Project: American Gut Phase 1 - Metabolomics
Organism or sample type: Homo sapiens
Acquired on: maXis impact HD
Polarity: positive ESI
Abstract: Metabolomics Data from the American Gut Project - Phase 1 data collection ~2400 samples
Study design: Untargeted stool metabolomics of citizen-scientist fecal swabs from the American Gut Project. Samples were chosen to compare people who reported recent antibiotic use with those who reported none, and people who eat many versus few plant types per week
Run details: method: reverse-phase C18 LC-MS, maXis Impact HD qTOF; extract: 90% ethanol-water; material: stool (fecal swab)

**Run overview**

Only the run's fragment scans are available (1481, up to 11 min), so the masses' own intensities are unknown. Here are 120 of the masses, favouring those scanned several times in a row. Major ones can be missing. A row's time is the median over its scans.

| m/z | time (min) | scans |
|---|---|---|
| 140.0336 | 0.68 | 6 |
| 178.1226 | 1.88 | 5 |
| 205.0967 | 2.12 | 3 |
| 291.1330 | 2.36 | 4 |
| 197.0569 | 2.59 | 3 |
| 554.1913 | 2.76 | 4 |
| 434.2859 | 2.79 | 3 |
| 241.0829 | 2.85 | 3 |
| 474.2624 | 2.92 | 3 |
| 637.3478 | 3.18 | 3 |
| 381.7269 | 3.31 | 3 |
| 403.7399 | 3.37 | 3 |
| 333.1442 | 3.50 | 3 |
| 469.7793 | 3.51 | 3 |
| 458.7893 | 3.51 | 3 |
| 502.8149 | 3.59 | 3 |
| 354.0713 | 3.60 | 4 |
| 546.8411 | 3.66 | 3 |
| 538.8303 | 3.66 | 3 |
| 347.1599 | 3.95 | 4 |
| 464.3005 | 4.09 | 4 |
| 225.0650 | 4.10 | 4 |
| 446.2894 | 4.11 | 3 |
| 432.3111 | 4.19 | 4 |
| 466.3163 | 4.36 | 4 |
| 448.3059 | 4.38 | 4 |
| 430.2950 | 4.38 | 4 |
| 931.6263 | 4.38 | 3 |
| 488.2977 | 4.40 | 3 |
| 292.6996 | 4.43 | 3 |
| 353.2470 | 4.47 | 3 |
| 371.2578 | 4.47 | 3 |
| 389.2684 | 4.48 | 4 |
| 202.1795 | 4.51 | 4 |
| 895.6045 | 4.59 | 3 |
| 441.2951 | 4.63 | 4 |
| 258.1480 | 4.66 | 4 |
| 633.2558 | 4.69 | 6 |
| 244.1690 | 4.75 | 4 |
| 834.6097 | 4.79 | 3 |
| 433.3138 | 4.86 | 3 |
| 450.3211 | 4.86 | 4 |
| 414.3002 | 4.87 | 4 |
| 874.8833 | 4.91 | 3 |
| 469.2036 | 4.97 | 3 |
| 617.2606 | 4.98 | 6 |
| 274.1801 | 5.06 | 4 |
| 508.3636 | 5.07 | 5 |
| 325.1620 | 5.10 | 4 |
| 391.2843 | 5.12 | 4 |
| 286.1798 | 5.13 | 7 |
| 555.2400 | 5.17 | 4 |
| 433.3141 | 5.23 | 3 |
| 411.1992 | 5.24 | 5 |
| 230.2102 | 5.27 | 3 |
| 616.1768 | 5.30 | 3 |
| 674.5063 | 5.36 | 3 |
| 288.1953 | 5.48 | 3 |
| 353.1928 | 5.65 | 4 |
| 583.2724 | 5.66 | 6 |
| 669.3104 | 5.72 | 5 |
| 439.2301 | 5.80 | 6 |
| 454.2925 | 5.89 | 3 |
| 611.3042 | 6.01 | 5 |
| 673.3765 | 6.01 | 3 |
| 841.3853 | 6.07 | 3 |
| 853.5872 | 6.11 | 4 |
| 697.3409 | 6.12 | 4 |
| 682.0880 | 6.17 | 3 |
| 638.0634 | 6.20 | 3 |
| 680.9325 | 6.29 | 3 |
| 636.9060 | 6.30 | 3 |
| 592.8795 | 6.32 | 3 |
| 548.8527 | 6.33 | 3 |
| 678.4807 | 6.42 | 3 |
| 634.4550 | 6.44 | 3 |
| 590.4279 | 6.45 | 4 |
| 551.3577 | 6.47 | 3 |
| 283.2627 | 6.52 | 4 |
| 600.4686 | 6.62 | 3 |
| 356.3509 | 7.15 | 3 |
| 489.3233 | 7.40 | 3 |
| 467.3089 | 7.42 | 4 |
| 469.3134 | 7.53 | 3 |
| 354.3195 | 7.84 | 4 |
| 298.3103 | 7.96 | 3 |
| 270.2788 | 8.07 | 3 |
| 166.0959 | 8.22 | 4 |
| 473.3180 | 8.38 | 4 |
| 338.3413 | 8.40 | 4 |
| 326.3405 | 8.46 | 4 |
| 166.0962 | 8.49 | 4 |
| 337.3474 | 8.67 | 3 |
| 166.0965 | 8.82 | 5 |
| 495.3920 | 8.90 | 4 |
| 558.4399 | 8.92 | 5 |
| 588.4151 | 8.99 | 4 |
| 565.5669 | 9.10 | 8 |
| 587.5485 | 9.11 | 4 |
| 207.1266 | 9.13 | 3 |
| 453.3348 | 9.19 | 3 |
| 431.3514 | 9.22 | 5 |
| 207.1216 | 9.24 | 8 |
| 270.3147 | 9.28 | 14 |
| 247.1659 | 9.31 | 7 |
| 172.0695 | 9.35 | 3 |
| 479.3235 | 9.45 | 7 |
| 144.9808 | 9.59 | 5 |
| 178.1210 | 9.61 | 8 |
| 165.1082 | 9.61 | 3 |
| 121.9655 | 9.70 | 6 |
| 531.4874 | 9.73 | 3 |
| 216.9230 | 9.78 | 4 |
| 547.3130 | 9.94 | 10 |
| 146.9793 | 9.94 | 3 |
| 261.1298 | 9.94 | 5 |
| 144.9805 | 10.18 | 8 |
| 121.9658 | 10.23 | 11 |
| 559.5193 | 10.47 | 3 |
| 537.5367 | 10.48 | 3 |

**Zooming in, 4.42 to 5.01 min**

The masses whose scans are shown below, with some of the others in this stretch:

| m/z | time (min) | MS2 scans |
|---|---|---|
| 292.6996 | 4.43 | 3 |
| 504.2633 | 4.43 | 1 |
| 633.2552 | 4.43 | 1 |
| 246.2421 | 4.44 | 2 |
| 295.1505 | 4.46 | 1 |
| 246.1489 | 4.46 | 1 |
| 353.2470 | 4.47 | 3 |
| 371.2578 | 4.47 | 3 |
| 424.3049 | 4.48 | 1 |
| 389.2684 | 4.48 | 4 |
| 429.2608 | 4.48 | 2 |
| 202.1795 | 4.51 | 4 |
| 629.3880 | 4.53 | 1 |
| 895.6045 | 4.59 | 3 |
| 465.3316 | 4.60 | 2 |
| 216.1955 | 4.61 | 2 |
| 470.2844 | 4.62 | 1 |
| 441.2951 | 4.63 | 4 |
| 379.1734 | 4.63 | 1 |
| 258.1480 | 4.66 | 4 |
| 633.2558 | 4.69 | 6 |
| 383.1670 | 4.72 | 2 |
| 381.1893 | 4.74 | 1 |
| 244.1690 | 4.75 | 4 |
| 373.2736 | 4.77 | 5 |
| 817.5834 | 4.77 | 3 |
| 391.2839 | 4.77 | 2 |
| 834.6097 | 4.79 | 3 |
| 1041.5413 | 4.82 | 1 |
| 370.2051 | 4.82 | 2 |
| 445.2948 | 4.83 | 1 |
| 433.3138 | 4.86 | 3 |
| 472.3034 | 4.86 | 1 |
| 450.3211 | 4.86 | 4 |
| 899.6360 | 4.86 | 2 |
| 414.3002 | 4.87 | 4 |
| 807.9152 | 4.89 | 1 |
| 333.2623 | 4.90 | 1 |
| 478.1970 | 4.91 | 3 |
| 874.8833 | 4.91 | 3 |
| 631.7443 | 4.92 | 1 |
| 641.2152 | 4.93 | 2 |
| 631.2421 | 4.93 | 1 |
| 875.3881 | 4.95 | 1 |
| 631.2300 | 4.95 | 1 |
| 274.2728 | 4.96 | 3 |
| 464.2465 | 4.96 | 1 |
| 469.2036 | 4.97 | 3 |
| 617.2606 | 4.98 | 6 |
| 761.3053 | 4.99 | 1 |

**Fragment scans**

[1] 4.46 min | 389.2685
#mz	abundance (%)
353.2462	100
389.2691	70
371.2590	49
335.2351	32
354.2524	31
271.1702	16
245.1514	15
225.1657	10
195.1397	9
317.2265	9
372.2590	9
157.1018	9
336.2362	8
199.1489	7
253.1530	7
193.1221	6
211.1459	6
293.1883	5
Precursor loses 2 H2O to 353.2462, 3 H2O to 335.2351. The ion is C24H37O4+. Class: Steroids and steroid derivatives. This scan alone may not settle the call.
Structure candidates, most likely first:
- 0.23 3,12-Diketocholanic acid, CC(CCC(=O)O)C1CCC2C3CCC4CC(=O)CCC4(C)C3CC(=O)C12C as [M+H]+
- 0.05 1beta-Hydroxycholic acid, CC(CCC(=O)O)C1CCC2C3C(O)CC4CC(O)CC(O)C4(C)C3CC(O)C12C as [M+H-2H2O]+
- 0.72 none of these

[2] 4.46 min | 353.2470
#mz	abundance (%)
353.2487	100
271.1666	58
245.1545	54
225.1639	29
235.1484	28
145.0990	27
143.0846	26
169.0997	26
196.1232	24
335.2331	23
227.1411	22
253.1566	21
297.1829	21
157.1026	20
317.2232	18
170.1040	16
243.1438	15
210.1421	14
Precursor loses C4H8 to 297.1829. The ion is C24H33O2+. This scan alone may not settle the call.

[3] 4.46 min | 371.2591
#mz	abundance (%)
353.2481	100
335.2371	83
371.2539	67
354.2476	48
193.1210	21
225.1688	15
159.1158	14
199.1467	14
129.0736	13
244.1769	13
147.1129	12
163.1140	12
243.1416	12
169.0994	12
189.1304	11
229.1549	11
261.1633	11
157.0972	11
Precursor loses H2O to 353.2481, 2 H2O to 335.2371. Small ions: 159.1158 C12H15+. No formula scored well. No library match.

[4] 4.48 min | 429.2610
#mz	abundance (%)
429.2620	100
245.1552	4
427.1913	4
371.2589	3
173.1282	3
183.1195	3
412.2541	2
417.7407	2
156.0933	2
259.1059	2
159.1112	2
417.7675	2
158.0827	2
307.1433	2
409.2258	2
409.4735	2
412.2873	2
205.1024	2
Tentative composition C24H38NaO5+. This scan alone may not settle the call.

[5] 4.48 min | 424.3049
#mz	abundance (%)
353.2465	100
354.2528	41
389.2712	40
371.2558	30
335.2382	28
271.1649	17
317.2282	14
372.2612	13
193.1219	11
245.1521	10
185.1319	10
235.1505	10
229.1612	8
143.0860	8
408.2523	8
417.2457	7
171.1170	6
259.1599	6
Assigned product ions: 371.2558 C24H35O3+, 353.2465 C24H33O2+, 193.1219 C12H17O2+, 185.1319 C14H17+. Likely 7-Ketodeoxycholic acid, CC(CCC(=O)O)C1CCC2C3C(=O)CC4CC(O)CCC4(C)C3CC(O)C12C or a close isomer (C24H38O5, [M+NH4]+). Class: Steroids and steroid derivatives.
Structure candidates for C24H38O5 [M+NH4]+, most likely first:
- 0.44 7-Ketodeoxycholic acid, CC(CCC(=O)O)C1CCC2C3C(=O)CC4CC(O)CCC4(C)C3CC(O)C12C
- 0.56 none of these

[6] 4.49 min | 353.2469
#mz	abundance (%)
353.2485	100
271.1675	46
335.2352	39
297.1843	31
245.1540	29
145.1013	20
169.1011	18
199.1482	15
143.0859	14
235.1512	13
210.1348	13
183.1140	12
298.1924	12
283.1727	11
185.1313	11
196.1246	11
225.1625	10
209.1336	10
Fragments: 335.2352 C24H31O+, 297.1843 C20H25O2+, 271.1675 C18H23O2+, 245.1540 C16H21O2+, 169.1011 C13H13+, 145.1013 C11H13+. The ion is C24H33O2+. Possibly formed in the source.

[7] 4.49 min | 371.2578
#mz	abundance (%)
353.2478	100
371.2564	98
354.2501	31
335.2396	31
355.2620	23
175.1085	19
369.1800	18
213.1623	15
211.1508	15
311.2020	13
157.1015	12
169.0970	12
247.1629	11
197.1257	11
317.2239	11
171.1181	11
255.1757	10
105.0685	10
Appears at about the same time as scan 5, and together they fit one molecule, C24H38O5, as [M+NH4]+ there and [M+H-2H2O]+ here. So this ion is probably C24H35O3+.

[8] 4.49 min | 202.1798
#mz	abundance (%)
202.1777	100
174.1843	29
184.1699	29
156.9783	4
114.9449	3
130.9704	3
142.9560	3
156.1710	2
Precursor loses H2O to 184.1699, CO to 174.1843. Candidate ion formulas, none certain: C11H24NO2+ 0.91. If right, neutral C11H23NO2, [M+H]+. If C11H24NO2+: fragments: 184.1699 C11H22NO+, 174.1843 C10H24NO+. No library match.

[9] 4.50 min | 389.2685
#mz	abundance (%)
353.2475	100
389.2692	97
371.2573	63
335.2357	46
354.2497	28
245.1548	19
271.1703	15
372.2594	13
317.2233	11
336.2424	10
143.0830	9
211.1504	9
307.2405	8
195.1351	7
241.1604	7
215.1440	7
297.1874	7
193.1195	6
Elutes with scan 5, and together they fit one molecule, C24H38O5, as [M+NH4]+ there and [M+H-H2O]+ here. So this ion is probably C24H37O4+.
Structure candidates for C24H36O4 [M+H]+, most likely first:
- 0.41 3,12-Diketocholanic acid, CC(CCC(=O)O)C1CCC2C3CCC4CC(=O)CCC4(C)C3CC(=O)C12C
- 0.07 9(11),(5beta)-Cholenic acid-3alpha-ol-12-one, CC(CCC(=O)O)C1CCC2C3CCC4CC(O)CCC4(C)C3=CC(=O)C12C
- 0.07 3alpha-Hydroxy-15-oxo-5beta-chol-8-en-24-oic Acid, CC(CCC(=O)O)C1CC(=O)C2C3=C(CCC21C)C1(C)CCC(O)CC1CC3
- 0.45 none of these

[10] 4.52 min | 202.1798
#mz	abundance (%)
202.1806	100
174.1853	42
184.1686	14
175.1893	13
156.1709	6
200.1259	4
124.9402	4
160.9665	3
Precursor loses H2O to 184.1686, CO to 174.1853. Likely formula C11H23NO2 ([M+H]+, ion C11H24NO2+). This scan alone may not settle the call.

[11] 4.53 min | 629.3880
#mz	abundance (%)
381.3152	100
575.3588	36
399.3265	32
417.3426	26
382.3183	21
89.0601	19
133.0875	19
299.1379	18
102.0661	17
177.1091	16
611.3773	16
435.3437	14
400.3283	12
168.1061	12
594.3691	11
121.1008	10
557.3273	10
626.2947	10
Precursor loses H2O to 611.3773. The ion is C33H57O11+. This scan alone may not settle the call. Some main peaks are unassigned, so the spectrum may be mixed.

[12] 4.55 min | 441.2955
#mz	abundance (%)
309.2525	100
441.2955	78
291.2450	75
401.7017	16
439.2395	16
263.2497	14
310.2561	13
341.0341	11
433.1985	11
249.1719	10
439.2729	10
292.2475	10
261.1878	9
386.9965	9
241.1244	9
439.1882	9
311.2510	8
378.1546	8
Precursor loses C5H8O4 to 309.2525. No formula scored well. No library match.

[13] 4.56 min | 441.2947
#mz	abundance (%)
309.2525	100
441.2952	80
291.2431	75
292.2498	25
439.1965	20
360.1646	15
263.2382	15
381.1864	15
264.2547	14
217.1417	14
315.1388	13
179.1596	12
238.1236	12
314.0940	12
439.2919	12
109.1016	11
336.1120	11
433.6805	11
Precursor loses C5H8O4 to 309.2525. Small ions: 109.1016 C8H13+. Candidate ion formulas, none certain: C23H41N2O6+ 0.09. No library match.

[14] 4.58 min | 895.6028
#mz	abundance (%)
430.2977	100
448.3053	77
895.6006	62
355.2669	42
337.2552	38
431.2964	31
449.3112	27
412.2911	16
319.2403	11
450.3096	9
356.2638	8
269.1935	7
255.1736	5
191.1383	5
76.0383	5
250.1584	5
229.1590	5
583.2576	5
Peaks explained: 448.3053 C26H42NO5+, 412.2911 C19H42NO8+, 319.2403 C24H31+. The ion is C52H83N2O10+. Class: Steroids and steroid derivatives.

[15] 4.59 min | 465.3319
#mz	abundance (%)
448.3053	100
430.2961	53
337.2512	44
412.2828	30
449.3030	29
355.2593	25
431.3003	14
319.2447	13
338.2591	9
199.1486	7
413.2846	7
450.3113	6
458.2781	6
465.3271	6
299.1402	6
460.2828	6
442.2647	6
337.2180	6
Precursor loses NH3 to 448.3053. Peaks explained: 448.3053 C26H42NO5+, 430.2961 C26H40NO4+, 412.2828 C26H38NO3+, 355.2593 C19H35N2O4+, 337.2512 C24H33O+, 199.1486 C15H19+. Likely formula C26H41NO5 ([M+NH4]+, ion C26H45N2O5+). Class: Steroids and steroid derivatives.
Structure candidates for C26H41NO5 [M+NH4]+, most likely first:
- 0.07 CC(CCC(=O)OCCN)C1CCC2C3C(=O)CC4CC(O)CCC4(C)C3CC(=O)C12C (in silico)
- 0.04 7-oxo-glycolithocholate, CC(CCC(=O)NCC(=O)O)C1CCC2C3C(=O)CC4CC(O)CCC4(C)C3CCC12C
- 0.89 none of these

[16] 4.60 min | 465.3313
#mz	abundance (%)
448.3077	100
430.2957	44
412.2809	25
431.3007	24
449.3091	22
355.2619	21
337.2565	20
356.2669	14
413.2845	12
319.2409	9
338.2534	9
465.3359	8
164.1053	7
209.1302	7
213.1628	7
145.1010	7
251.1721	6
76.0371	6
Tentative composition C26H45N2O5+. This ion alone may not settle the call.

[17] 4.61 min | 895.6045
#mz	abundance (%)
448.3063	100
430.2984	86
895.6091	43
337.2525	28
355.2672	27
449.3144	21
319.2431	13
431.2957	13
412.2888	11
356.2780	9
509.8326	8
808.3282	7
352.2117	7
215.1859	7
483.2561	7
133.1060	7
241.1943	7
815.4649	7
Comes out with scan 15, and together they fit one molecule, C26H41NO5, as [M+NH4]+ there and [2M+H]+ here. The ion is then C52H83N2O10+.

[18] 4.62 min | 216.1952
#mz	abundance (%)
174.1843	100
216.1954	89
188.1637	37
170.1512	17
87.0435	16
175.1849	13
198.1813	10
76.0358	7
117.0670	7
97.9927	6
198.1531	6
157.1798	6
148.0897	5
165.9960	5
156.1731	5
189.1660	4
Precursor loses C2H4 to 188.1637, C2H2O to 174.1843. Likely formula C12H25NO2 ([M+H]+, ion C12H26NO2+). This scan alone may not settle the call.
Structure candidates for C12H25NO2 [M+H]+, most likely first:
- 0.18 CCCCCCCCN(CCO)C(C)=O (in silico)
- 0.82 none of these

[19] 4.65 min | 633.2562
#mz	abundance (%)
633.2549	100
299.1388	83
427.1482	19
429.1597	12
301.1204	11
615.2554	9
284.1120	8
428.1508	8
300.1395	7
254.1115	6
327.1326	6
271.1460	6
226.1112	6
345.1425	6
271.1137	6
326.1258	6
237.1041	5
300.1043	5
Tentative composition C33H37N4O9+. The call may need more than this one scan.

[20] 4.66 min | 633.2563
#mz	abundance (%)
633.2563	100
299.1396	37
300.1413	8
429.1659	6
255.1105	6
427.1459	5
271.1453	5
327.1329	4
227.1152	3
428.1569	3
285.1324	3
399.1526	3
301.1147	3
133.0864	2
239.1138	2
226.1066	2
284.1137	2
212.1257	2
Fragments: 429.1659 C22H25N2O7+, 299.1396 C17H19N2O3+. Tentative composition C33H37N4O9+.

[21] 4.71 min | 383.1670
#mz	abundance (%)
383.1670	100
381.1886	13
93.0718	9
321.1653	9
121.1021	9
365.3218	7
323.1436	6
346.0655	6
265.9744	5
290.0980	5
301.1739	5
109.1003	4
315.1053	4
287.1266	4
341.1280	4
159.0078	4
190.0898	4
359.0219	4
Precursor loses C5H8 to 315.1053. Tentative composition C17H28NaO8+.

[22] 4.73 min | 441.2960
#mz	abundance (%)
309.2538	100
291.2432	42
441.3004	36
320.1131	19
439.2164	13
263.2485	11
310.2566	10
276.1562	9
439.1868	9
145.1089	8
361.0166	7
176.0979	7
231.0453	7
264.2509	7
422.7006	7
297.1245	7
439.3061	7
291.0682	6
Precursor loses C5H8O4 to 309.2538. Candidate ion formulas, none certain: C23H41N2O6+ 0.12. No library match.

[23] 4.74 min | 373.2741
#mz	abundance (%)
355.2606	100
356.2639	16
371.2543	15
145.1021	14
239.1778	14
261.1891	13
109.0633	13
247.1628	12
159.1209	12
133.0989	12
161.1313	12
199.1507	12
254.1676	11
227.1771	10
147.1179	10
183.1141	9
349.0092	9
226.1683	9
Fragment formulas: 355.2606 C24H35O2+, 239.1778 C18H23+, 161.1313 C12H17+. The ion is C24H37O3+.

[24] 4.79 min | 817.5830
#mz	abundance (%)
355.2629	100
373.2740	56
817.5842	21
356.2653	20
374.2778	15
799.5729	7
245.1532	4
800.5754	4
Peaks explained: 799.5729 C48H79O9+, 373.2740 C24H37O3+, 355.2629 C24H35O2+. The ion is C48H81O10+. Class: Steroids and steroid derivatives.

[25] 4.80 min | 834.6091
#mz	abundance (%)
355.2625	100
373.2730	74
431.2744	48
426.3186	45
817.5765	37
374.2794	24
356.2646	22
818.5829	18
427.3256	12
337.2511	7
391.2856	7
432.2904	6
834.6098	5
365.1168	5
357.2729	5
Fragments: 817.5765 C48H81O10+, 431.2744 C33H35+, 426.3186 C24H44NO5+, 373.2730 C24H37O3+, 355.2625 C24H35O2+, 337.2511 C24H33O+. The ion is C48H84NO10+. Class: Steroids and steroid derivatives.

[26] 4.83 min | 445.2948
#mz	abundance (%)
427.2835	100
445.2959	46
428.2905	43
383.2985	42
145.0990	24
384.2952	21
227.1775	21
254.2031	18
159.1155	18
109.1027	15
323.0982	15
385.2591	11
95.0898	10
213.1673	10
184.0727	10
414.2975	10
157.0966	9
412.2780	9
Fragment formulas: 427.2835 C27H39O4+, 159.1155 C12H15+. The ion is C27H41O5+.

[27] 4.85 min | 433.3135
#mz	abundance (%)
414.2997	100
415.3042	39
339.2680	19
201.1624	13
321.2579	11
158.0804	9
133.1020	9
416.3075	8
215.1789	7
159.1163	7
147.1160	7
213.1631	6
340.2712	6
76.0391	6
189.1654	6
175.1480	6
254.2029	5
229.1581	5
The ion is C23H45O7+. Possibly formed in the source.

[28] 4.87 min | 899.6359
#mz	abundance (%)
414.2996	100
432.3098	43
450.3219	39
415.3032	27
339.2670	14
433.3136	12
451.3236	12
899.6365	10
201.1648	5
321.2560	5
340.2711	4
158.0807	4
Assigned ions: 450.3219 C26H44NO5+, 432.3098 C26H42NO4+, 414.2996 C26H40NO3+, 339.2670 C24H35O+, 321.2560 C24H33+, 158.0807 C7H12NO3+. The ion is C52H87N2O10+. Class: Steroids and steroid derivatives.

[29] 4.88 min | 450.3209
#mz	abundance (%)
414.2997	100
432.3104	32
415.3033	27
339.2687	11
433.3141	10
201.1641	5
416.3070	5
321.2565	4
[M+H]+, C26H43NO5, CC12CCC(O)CC1CC(O)C1C2CCC2(C)C(C(C)CCC(=O)NCC(=O)O)CCC12, Glycoursodeoxycholic acid [level 2] The spectrum does not separate it from Glycohyodeoxycholic acid (CC(CCC(=O)NCC(=O)O)C1CCC2C3CC(O)C4CC(O)CCC4(C)C3CCC12C).

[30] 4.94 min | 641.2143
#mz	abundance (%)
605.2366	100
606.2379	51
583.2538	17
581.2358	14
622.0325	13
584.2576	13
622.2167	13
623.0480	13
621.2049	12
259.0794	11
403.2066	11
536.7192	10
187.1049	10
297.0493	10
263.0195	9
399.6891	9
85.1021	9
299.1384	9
Precursor loses HF to 621.2049, HCl to 605.2366. No formula scored well. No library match.

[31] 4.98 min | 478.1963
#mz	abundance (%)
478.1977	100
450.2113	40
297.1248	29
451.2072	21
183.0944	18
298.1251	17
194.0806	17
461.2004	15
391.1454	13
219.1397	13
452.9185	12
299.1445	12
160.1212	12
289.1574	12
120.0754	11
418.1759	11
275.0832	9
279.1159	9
Precursor loses C2H4O2 to 418.1759. Tentative composition C26H28N3O6+. This scan alone may not settle the call.

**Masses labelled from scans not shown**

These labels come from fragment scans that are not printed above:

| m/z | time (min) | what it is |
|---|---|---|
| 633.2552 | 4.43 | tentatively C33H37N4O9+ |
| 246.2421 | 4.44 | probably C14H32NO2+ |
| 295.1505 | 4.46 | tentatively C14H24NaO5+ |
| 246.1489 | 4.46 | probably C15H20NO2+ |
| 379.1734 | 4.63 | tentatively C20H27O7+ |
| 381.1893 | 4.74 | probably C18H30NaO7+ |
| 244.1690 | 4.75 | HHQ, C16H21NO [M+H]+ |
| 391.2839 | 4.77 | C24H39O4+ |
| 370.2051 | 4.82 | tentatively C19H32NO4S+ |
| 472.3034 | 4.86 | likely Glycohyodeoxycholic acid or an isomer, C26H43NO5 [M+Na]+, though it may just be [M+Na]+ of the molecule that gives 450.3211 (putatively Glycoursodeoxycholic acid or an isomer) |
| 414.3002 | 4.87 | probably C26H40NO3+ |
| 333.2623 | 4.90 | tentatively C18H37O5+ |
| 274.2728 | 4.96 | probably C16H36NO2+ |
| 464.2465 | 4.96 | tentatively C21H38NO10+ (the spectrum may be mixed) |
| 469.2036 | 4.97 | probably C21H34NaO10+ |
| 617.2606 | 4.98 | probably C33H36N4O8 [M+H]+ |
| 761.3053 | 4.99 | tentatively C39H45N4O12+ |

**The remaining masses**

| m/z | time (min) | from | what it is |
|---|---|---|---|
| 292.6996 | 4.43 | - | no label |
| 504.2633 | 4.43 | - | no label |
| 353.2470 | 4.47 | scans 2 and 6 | probably C24H33O2+ |
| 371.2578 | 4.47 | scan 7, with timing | probably [M+H-2H2O]+ of the molecule that gives 424.3049 (likely 7-Ketodeoxycholic acid or an isomer) |
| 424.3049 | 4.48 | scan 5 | likely 7-Ketodeoxycholic acid or an isomer, C24H38O5 [M+NH4]+ |
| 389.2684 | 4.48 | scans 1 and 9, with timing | probably [M+H-H2O]+ of the molecule that gives 424.3049 (likely 7-Ketodeoxycholic acid or an isomer) |
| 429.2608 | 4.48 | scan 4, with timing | probably [M+Na]+ of the molecule that gives 424.3049 (likely 7-Ketodeoxycholic acid or an isomer) |
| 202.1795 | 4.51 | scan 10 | probably C11H23NO2 [M+H]+ |
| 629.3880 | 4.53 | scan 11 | probably C33H57O11+ (the spectrum may be mixed) |
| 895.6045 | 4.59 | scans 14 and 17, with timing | probably [2M+H]+ of the molecule that gives 465.3316 (C26H41NO5) |
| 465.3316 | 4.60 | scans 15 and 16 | probably C26H41NO5 [M+NH4]+ |
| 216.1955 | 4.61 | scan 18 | probably C12H25NO2 [M+H]+ |
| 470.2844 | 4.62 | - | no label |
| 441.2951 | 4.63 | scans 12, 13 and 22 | no label |
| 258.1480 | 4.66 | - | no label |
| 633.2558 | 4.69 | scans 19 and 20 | tentatively C33H37N4O9+ |
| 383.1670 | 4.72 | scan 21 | tentatively C17H28NaO8+ |
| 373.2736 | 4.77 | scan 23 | probably C24H37O3+ |
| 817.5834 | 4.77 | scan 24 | C48H81O10+ |
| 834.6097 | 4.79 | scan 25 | C48H84NO10+ |
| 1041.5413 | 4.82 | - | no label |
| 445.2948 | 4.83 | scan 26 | C27H41O5+ |
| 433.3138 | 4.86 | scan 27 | probably C23H45O7+ |
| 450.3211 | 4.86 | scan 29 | putatively Glycoursodeoxycholic acid or an isomer, C26H43NO5 [M+H]+ |
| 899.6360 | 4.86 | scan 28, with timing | probably [2M+H]+ of the molecule that gives 450.3211 (putatively Glycoursodeoxycholic acid or an isomer) |
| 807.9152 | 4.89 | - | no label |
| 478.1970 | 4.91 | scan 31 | tentatively C26H28N3O6+ |
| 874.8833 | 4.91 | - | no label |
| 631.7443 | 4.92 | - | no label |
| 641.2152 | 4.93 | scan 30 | no label |
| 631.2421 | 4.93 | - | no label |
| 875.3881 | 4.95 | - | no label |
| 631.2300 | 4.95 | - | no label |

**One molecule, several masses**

- At 4.48 min, 4 masses probably come from one molecule, likely 7-Ketodeoxycholic acid or an isomer (C24H38O5): 424.3049 [M+NH4]+, 429.2608 [M+Na]+, 389.2684 [M+H-H2O]+ and 371.2578 [M+H-2H2O]+.
- At 4.60 min, 2 masses probably come from one molecule, C26H41NO5: 465.3316 [M+NH4]+ and 895.6045 [2M+H]+.
- At 4.86 min, 2 masses probably come from one molecule, putatively Glycoursodeoxycholic acid or an isomer (C26H43NO5): 450.3211 [M+H]+ and 899.6360 [2M+H]+.